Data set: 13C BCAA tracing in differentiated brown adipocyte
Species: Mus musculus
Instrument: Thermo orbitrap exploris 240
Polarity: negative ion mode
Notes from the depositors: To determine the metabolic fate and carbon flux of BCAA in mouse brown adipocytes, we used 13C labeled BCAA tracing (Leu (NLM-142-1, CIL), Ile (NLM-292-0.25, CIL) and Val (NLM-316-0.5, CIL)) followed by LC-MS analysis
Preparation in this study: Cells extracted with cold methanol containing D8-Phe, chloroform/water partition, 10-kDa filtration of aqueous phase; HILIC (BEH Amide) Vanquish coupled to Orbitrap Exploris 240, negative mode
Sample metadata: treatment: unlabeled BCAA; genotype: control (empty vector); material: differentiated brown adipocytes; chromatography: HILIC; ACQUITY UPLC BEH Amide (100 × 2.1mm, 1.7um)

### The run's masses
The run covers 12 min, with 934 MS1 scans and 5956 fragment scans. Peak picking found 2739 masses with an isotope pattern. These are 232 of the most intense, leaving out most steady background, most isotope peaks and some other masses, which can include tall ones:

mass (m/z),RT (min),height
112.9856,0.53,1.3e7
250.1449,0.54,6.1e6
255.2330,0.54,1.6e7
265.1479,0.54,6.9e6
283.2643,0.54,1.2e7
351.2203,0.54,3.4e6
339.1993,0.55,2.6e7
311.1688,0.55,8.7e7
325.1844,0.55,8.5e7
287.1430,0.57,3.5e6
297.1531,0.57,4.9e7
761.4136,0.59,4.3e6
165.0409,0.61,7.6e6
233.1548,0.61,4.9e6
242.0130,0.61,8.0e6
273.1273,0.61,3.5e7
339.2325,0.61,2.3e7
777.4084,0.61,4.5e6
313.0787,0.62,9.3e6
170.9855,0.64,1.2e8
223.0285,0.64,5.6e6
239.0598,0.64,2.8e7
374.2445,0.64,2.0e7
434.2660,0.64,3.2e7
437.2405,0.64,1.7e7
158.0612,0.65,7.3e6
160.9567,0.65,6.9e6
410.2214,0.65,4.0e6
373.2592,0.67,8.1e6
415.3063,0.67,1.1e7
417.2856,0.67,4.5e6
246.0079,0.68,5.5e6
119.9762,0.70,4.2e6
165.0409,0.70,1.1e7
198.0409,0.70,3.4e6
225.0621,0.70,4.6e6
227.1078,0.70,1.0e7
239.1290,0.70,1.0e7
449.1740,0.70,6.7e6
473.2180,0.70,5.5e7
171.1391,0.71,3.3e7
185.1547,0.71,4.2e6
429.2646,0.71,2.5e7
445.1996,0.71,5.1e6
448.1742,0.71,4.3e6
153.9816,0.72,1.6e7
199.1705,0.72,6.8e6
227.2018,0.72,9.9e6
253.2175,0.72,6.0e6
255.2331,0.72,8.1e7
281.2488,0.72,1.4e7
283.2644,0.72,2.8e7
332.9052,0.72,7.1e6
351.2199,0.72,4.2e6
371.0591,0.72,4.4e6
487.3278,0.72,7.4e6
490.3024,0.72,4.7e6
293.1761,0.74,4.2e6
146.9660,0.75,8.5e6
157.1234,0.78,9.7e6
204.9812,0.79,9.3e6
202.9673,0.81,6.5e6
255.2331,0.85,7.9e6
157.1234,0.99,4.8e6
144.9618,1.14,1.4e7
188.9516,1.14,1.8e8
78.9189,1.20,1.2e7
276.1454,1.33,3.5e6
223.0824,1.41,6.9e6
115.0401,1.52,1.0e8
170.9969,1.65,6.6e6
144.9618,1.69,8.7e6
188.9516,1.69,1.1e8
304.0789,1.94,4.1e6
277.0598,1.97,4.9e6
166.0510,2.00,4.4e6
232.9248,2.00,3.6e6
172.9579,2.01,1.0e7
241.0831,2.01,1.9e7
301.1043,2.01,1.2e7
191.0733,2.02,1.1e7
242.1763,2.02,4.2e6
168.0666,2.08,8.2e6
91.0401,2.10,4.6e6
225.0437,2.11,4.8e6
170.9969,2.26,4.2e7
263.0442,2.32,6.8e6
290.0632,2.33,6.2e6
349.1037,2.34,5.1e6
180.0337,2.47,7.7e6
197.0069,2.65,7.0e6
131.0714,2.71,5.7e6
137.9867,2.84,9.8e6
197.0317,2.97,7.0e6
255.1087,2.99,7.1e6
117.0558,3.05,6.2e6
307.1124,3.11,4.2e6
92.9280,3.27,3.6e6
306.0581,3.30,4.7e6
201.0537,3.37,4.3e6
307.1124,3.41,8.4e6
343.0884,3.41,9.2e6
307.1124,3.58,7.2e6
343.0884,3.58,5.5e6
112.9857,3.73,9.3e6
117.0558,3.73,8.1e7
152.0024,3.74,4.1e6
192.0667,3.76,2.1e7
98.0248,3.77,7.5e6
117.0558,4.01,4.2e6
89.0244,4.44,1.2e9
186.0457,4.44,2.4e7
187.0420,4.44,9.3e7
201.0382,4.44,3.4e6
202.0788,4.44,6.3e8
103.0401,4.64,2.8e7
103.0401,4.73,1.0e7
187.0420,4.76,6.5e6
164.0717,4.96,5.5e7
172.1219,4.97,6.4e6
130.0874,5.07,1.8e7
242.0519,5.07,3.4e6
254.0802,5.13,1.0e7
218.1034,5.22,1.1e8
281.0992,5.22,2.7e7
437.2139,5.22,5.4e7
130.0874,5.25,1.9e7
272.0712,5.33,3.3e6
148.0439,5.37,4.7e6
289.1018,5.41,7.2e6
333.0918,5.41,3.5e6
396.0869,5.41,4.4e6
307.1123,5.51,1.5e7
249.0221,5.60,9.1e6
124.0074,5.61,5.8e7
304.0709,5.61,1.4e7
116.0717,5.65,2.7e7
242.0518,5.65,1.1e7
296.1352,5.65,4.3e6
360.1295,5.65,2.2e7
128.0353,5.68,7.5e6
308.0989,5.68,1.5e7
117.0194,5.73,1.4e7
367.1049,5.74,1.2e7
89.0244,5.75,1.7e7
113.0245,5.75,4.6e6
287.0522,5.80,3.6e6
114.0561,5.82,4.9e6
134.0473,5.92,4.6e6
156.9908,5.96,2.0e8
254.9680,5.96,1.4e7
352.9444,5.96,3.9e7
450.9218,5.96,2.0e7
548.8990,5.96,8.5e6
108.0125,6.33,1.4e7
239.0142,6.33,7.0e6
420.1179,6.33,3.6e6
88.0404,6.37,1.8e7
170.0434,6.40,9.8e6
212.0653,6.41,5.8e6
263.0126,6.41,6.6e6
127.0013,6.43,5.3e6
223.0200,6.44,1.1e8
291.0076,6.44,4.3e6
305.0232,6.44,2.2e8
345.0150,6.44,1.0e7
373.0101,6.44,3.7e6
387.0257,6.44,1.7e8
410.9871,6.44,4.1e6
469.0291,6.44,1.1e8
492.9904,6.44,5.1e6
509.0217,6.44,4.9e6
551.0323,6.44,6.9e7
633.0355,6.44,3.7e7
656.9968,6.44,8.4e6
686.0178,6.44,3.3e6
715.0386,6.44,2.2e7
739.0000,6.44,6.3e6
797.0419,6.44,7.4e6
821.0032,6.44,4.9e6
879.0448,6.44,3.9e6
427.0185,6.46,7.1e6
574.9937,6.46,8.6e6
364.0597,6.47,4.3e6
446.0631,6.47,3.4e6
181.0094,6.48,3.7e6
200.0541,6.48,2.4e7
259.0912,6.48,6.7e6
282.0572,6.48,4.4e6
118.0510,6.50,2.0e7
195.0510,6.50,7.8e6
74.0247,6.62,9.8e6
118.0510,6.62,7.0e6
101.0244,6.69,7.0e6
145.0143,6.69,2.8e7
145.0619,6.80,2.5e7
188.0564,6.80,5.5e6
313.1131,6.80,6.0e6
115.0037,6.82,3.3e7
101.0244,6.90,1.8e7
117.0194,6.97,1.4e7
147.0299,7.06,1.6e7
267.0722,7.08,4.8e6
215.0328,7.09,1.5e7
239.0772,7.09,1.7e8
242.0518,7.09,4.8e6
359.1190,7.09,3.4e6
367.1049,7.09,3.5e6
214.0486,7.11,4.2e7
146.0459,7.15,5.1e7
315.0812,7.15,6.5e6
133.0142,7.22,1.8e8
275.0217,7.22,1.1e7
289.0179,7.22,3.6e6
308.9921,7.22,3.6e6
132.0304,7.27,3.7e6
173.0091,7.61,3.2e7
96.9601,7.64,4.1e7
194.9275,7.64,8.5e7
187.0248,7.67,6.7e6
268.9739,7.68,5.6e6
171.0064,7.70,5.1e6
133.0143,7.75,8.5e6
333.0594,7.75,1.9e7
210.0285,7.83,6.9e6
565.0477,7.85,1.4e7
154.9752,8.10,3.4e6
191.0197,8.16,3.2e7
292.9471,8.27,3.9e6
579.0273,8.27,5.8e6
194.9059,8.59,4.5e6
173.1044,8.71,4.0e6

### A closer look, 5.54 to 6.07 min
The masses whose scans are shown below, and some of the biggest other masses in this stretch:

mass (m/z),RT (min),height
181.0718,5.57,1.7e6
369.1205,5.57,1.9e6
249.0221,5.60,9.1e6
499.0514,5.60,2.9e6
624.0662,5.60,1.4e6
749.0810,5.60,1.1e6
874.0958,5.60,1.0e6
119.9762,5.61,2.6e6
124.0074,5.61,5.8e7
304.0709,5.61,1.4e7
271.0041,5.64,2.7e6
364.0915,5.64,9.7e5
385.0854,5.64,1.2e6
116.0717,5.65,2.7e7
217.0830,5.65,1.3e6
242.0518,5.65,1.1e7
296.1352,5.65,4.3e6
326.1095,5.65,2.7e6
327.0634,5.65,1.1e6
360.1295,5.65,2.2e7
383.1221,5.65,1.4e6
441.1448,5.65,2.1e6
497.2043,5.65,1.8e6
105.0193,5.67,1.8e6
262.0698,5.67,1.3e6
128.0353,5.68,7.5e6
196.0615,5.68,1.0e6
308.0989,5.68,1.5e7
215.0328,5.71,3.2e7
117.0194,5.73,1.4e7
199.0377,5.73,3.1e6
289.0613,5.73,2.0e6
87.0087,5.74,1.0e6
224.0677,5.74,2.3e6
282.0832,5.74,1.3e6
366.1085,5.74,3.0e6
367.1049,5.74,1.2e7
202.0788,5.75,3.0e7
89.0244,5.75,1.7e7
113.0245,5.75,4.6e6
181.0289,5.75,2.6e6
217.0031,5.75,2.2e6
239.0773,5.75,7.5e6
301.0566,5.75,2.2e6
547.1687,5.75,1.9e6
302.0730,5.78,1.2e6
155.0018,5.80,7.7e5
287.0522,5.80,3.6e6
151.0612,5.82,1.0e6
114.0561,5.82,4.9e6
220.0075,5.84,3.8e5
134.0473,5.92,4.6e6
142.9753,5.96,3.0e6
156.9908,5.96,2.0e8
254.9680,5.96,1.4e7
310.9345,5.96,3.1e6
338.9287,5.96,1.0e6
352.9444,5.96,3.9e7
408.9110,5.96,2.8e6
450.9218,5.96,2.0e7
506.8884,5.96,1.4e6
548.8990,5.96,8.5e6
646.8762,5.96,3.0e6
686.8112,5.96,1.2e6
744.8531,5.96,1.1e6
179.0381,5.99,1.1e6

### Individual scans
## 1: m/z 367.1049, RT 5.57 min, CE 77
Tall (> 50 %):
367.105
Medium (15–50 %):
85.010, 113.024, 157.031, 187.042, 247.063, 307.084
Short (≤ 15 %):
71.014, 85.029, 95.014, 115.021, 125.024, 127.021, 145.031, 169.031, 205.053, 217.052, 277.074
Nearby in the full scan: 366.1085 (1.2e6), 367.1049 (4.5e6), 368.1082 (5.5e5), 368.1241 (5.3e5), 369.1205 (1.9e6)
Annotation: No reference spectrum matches. No formula scored well. Mass differences fit C2H4O2 to 307.084, C6H10O5 to 205.053, C6H12O6 to 187.042. Small ions: 125.024 C6H5O3-, 113.024 C5H5O3-, 95.014 C5H3O2-, 85.029 C4H5O2-, 71.014 C3H3O2-. Possible markers: 113.024 (hexuronic acid or hexose fragment).

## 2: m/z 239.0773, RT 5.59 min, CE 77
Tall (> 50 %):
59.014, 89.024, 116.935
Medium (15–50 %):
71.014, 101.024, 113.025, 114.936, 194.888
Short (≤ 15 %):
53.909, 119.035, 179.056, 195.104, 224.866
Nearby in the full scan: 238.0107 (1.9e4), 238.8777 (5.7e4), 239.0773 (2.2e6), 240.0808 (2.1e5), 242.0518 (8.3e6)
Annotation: Fragment formulas: 89.024 C3H5O3-, 71.014 C3H3O2-, 59.014 C2H3O2-. Composition C8H15O8-; not identified further. Estimated probability 0.99.

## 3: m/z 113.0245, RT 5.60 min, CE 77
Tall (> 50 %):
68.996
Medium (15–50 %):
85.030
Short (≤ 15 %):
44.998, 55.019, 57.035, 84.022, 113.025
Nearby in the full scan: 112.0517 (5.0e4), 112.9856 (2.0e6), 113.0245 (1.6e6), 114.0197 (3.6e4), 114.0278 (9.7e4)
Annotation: Appears at about the same time as scan 2, whose fragments include this mass, so it may be a piece broken off in the ion source. Without that clue: Assigned ions: 85.030 C4H5O2-, 57.035 C3H5O-, 44.998 CHO2-. C5H5O3-; most likely C5H6O3 as [M-H]-. No structure assigned. Some main peaks are unassigned, so the spectrum may be mixed. The spectrum may be mixed.

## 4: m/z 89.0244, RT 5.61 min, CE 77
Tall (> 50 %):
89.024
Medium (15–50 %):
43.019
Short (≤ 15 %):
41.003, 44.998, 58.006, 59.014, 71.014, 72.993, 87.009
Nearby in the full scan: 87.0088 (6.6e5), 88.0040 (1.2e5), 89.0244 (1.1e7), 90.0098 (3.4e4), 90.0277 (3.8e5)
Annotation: Assigned product ions: 59.014 C2H3O2-, 43.019 C2H3O-. Composition C3H5O3-; not identified further. Estimated probability 1.00. Likely class: Organooxygen compounds. Possibly formed in the source.

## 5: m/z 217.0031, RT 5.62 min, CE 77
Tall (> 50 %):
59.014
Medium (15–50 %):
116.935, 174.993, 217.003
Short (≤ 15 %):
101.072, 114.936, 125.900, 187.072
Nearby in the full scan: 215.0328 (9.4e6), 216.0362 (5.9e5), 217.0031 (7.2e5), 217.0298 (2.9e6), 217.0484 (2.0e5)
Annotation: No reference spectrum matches. Ranked ion formulas (unconfirmed): C4H11O6P2-, score 0.10. Small ions: 59.014 C2H3O2-. The spectrum may be mixed.

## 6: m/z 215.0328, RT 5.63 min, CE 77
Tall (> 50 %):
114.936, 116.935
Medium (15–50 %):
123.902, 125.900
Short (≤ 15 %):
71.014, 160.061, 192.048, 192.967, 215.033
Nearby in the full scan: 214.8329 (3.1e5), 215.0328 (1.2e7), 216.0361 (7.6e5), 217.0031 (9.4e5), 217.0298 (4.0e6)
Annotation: Likely inorganic or metal-containing ion. Estimated probability 0.80.

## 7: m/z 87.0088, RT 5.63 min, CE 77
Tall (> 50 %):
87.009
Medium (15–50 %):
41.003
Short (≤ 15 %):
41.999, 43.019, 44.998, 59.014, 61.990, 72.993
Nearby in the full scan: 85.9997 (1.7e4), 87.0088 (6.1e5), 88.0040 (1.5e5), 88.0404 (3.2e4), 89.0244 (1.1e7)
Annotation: Assigned product ions: 72.993 C2HO3-, 43.019 C2H3O-, 41.003 C2HO-. Composition C3H3O3-; not identified further. Possibly formed in the source. Estimated probability 1.00.

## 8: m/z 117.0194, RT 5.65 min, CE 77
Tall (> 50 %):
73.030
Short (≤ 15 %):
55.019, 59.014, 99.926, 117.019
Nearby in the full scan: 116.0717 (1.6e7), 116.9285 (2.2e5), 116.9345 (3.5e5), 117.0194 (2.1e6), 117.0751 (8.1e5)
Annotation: Fragments: 73.030 C3H5O2-, 55.019 C3H3O-. Composition C4H5O4-; not identified further. Estimated probability 1.00.

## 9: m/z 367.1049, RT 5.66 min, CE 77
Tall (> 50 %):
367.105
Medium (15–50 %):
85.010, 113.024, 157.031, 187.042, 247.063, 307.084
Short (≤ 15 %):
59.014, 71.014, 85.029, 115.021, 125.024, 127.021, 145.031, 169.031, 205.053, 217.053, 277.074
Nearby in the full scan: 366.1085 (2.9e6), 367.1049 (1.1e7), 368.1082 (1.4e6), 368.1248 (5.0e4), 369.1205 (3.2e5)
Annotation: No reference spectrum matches. No formula scored well. Mass differences fit C2H4O2 to 307.084, C6H10O5 to 205.053, C6H12O6 to 187.042. Small ions: 125.024 C6H5O3-, 113.024 C5H5O3-, 85.029 C4H5O2-, 71.014 C3H3O2-, 59.014 C2H3O2-. Possible markers: 113.024 (hexuronic acid or hexose fragment).

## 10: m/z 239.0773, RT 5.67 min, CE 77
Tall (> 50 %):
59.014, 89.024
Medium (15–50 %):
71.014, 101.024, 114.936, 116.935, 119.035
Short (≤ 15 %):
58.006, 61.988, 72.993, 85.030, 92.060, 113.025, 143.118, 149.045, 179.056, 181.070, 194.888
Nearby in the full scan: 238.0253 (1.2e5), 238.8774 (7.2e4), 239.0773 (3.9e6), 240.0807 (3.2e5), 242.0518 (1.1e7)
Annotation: Peaks explained: 179.056 C6H11O6-, 119.035 C4H7O4-, 101.024 C4H5O3-, 89.024 C3H5O3-, 71.014 C3H3O2-, 59.014 C2H3O2-. Composition C8H15O8-; not identified further. Estimated probability 0.99.

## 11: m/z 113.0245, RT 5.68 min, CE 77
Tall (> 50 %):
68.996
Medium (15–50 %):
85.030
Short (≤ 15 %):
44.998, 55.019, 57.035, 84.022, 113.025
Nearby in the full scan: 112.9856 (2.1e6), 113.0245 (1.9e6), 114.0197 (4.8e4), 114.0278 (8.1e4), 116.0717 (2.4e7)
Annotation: Elutes with scan 2, whose fragments include this mass, so it may be a piece formed before the scan. Without that clue: Fragment formulas: 85.030 C4H5O2-, 57.035 C3H5O-, 55.019 C3H3O-, 44.998 CHO2-. C5H5O3-; most likely C5H6O3 as [M-H]-. No structure assigned. Some main peaks are unassigned, so the spectrum may be mixed. The spectrum may be mixed.

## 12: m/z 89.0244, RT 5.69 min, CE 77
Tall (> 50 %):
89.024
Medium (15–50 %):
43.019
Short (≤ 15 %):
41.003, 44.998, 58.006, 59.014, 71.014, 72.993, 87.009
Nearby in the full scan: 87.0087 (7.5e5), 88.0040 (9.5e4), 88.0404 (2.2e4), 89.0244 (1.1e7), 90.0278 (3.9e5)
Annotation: Fragment formulas: 71.014 C3H3O2-, 59.014 C2H3O2-, 43.019 C2H3O-, 41.003 C2HO-. Composition C3H5O3-; not identified further. Estimated probability 1.00. Likely class: Organooxygen compounds. Possibly formed in the source.

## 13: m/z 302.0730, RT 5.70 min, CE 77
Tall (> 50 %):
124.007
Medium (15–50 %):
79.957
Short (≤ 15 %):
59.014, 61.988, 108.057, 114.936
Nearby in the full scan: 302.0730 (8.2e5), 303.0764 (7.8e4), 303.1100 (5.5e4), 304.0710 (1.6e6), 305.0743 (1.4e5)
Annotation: Ion formula probably C8H16NO11-. Another ion of the same compound would help confirm this. Some main peaks are unassigned, so the spectrum may be mixed.

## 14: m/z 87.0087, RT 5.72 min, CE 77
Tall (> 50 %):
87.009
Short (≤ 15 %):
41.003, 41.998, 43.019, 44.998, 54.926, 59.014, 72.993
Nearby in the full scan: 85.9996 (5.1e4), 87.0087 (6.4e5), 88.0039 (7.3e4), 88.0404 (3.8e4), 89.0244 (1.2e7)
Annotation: Assigned product ions: 72.993 C2HO3-, 41.003 C2HO-. Composition C3H3O3-; not identified further. Possibly formed in the source. Estimated probability 1.00.

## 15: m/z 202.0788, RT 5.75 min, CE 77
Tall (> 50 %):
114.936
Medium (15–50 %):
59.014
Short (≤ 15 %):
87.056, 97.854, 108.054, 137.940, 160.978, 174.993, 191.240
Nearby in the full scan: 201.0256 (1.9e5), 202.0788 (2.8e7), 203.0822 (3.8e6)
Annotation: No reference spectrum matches. No formula scored well. Small ions: 87.056 C3H7N2O-.

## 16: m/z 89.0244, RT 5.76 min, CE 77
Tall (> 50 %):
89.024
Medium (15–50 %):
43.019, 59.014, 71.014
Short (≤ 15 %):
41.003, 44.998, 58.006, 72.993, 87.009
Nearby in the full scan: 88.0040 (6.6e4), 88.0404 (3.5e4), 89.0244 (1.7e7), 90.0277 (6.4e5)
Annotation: Assigned product ions: 72.993 C2HO3-, 71.014 C3H3O2-, 59.014 C2H3O2-, 44.998 CHO2-, 43.019 C2H3O-, 41.003 C2HO-. Composition C3H5O3-; not identified further. Estimated probability 1.00. Likely class: Organooxygen compounds.

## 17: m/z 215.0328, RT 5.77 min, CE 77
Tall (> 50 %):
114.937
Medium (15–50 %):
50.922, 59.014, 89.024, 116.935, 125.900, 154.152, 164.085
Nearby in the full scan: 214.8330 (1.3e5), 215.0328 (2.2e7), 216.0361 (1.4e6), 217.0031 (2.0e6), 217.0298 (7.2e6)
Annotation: Likely inorganic or metal-containing ion. Estimated probability 0.80.

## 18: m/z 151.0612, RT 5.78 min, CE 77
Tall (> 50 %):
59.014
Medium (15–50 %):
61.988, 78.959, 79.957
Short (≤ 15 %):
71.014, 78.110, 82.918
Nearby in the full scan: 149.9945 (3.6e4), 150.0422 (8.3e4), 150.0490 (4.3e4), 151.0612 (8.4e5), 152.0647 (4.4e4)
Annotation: Assigned ions: 71.014 C3H3O2-, 59.014 C2H3O2-. Composition C5H11O5-; not identified further. Estimated probability 1.00.

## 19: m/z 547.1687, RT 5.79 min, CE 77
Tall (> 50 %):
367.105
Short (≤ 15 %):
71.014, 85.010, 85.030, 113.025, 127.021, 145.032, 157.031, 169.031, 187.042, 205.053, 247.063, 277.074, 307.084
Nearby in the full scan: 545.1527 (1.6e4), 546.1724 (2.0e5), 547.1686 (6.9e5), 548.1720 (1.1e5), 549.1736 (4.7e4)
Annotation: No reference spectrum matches. No formula scored well. Mass differences fit C6H12O6 to 367.105. Small ions: 113.025 C5H5O3-, 71.014 C3H3O2-.

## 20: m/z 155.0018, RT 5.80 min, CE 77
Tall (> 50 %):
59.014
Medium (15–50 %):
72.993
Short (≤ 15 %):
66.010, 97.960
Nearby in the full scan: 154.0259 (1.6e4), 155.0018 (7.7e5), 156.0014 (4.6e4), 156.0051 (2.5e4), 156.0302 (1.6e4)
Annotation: Ion formula probably C3H7O5S-. A better scan would help confirm this. Estimated probability 0.70.

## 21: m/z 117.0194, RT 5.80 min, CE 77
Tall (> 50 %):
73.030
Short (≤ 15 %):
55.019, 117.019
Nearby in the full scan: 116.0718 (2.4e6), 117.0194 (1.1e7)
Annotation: Peaks explained: 73.030 C3H5O2-, 55.019 C3H3O-. Composition C4H5O4-; not identified further. Estimated probability 1.00.

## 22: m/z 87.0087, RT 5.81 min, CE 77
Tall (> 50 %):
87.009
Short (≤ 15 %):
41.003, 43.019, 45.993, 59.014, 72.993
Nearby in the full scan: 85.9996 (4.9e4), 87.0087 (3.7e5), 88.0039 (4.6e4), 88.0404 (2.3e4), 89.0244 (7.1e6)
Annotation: Assigned ions: 72.993 C2HO3-, 59.014 C2H3O2-, 43.019 C2H3O-, 41.003 C2HO-. Composition C3H3O3-; not identified further. Possibly formed in the source. Estimated probability 1.00.

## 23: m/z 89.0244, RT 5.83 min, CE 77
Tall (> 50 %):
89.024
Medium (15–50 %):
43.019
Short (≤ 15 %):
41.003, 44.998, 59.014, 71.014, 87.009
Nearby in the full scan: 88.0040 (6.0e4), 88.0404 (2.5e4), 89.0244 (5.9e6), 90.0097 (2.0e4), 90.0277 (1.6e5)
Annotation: Peaks explained: 71.014 C3H3O2-, 59.014 C2H3O2-, 43.019 C2H3O-, 41.003 C2HO-. Composition C3H5O3-; not identified further. Estimated probability 1.00.

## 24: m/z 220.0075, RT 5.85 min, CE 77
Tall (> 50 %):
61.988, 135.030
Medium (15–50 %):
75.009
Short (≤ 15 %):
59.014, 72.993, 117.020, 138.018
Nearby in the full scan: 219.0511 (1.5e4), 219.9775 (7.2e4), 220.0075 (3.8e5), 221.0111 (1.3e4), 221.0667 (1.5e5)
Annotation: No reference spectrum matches. No formula scored well.

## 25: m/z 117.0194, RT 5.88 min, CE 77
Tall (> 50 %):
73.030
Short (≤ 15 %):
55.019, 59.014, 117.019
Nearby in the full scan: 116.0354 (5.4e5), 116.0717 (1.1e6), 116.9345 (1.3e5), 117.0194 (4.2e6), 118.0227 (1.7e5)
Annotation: Assigned product ions: 73.030 C3H5O2-, 55.019 C3H3O-. Composition C4H5O4-; not identified further. Estimated probability 1.00.

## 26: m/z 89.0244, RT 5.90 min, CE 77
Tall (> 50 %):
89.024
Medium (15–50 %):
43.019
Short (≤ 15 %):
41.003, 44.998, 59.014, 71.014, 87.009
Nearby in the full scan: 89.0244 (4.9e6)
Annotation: Assigned product ions: 71.014 C3H3O2-, 59.014 C2H3O2-, 44.998 CHO2-, 43.019 C2H3O-, 41.003 C2HO-. Composition C3H5O3-; not identified further. Estimated probability 1.00.

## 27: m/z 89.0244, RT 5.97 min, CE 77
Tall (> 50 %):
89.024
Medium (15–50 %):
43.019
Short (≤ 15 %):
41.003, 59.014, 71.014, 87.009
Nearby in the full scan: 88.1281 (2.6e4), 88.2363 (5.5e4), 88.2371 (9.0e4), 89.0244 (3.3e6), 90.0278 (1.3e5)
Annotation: Composition C3H5O3-; not identified further. Estimated probability 1.00.

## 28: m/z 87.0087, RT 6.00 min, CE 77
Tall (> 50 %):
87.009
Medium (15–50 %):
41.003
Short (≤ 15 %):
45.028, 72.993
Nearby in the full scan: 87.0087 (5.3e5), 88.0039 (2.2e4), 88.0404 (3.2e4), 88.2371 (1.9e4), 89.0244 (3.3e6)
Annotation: Peaks explained: 72.993 C2HO3-, 41.003 C2HO-. Composition C3H3O3-; not identified further. Estimated probability 0.98.

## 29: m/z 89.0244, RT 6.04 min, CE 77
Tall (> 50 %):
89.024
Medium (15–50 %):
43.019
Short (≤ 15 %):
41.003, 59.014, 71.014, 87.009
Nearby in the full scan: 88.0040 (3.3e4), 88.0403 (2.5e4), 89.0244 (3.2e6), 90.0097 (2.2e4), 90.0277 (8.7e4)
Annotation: Fragments: 43.019 C2H3O-, 41.003 C2HO-. Composition C3H5O3-; not identified further. Possibly formed in the source. Estimated probability 1.00.

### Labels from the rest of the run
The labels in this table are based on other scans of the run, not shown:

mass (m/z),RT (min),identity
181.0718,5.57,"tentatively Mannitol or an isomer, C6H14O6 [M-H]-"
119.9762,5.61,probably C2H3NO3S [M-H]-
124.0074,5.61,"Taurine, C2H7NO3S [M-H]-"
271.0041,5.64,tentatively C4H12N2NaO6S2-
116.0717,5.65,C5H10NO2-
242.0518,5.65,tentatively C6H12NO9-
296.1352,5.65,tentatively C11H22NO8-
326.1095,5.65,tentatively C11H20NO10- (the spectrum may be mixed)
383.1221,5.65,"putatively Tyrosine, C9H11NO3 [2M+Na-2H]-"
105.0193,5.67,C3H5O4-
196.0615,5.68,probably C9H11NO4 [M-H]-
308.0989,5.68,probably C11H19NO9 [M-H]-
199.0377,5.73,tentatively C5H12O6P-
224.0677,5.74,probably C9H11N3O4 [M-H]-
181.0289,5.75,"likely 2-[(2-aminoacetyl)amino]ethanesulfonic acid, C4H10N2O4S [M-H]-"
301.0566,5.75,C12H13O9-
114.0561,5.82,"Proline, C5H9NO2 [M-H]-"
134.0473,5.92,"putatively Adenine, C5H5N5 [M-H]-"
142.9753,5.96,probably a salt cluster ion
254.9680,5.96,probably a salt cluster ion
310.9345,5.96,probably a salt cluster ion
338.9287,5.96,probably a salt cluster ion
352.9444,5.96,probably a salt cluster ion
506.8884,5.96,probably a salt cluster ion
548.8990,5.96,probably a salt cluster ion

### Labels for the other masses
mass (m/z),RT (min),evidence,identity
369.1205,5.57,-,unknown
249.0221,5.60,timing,probably [2M-H]- of the molecule that gives 124.0074 (Taurine)
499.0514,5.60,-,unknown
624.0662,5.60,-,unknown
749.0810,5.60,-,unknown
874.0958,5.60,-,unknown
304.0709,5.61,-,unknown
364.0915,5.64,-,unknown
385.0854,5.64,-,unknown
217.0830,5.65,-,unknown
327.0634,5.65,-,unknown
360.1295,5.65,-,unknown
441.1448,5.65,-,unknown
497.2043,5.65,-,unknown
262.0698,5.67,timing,probably [M-H+CH3COONa]- of the molecule that gives 383.1221 (putatively Tyrosine)
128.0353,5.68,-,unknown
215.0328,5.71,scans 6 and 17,probably an inorganic or metal-containing ion
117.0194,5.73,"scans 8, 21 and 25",C4H5O4-
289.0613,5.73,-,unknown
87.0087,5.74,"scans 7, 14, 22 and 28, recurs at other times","C3H3O3- (perhaps background, or a peak's tail)"
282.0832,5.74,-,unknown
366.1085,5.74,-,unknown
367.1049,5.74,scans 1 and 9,unknown
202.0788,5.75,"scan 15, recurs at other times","unknown (perhaps background, or a peak's tail)"
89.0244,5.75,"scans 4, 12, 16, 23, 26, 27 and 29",C3H5O3-
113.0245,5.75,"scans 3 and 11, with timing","C5H5O3-, probably an in-source fragment of the molecule that gives 239.0773 (C8H15O8-)"
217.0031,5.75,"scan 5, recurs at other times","unknown (perhaps background, or a peak's tail)"
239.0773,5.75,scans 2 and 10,C8H15O8-
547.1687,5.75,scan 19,unknown
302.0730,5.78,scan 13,tentatively C8H16NO11- (the spectrum may be mixed)
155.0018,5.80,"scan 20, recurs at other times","tentatively C3H7O5S- (perhaps background, or a peak's tail)"
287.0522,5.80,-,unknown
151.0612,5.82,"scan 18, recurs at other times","C5H11O5- (perhaps background, or a peak's tail)"
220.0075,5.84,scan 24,unknown
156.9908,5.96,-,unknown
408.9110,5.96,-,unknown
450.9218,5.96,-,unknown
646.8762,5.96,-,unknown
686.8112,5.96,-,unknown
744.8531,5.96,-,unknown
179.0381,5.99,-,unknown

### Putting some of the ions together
- At 5.61 min, 2 masses probably come from one molecule, Taurine (C2H7NO3S): 124.0074 [M-H]- and 249.0221 [2M-H]-.
- At 5.65 min, 2 masses probably come from one molecule, putatively Tyrosine (C9H11NO3): 383.1221 [2M+Na-2H]- and 262.0698 [M-H+CH3COONa]-.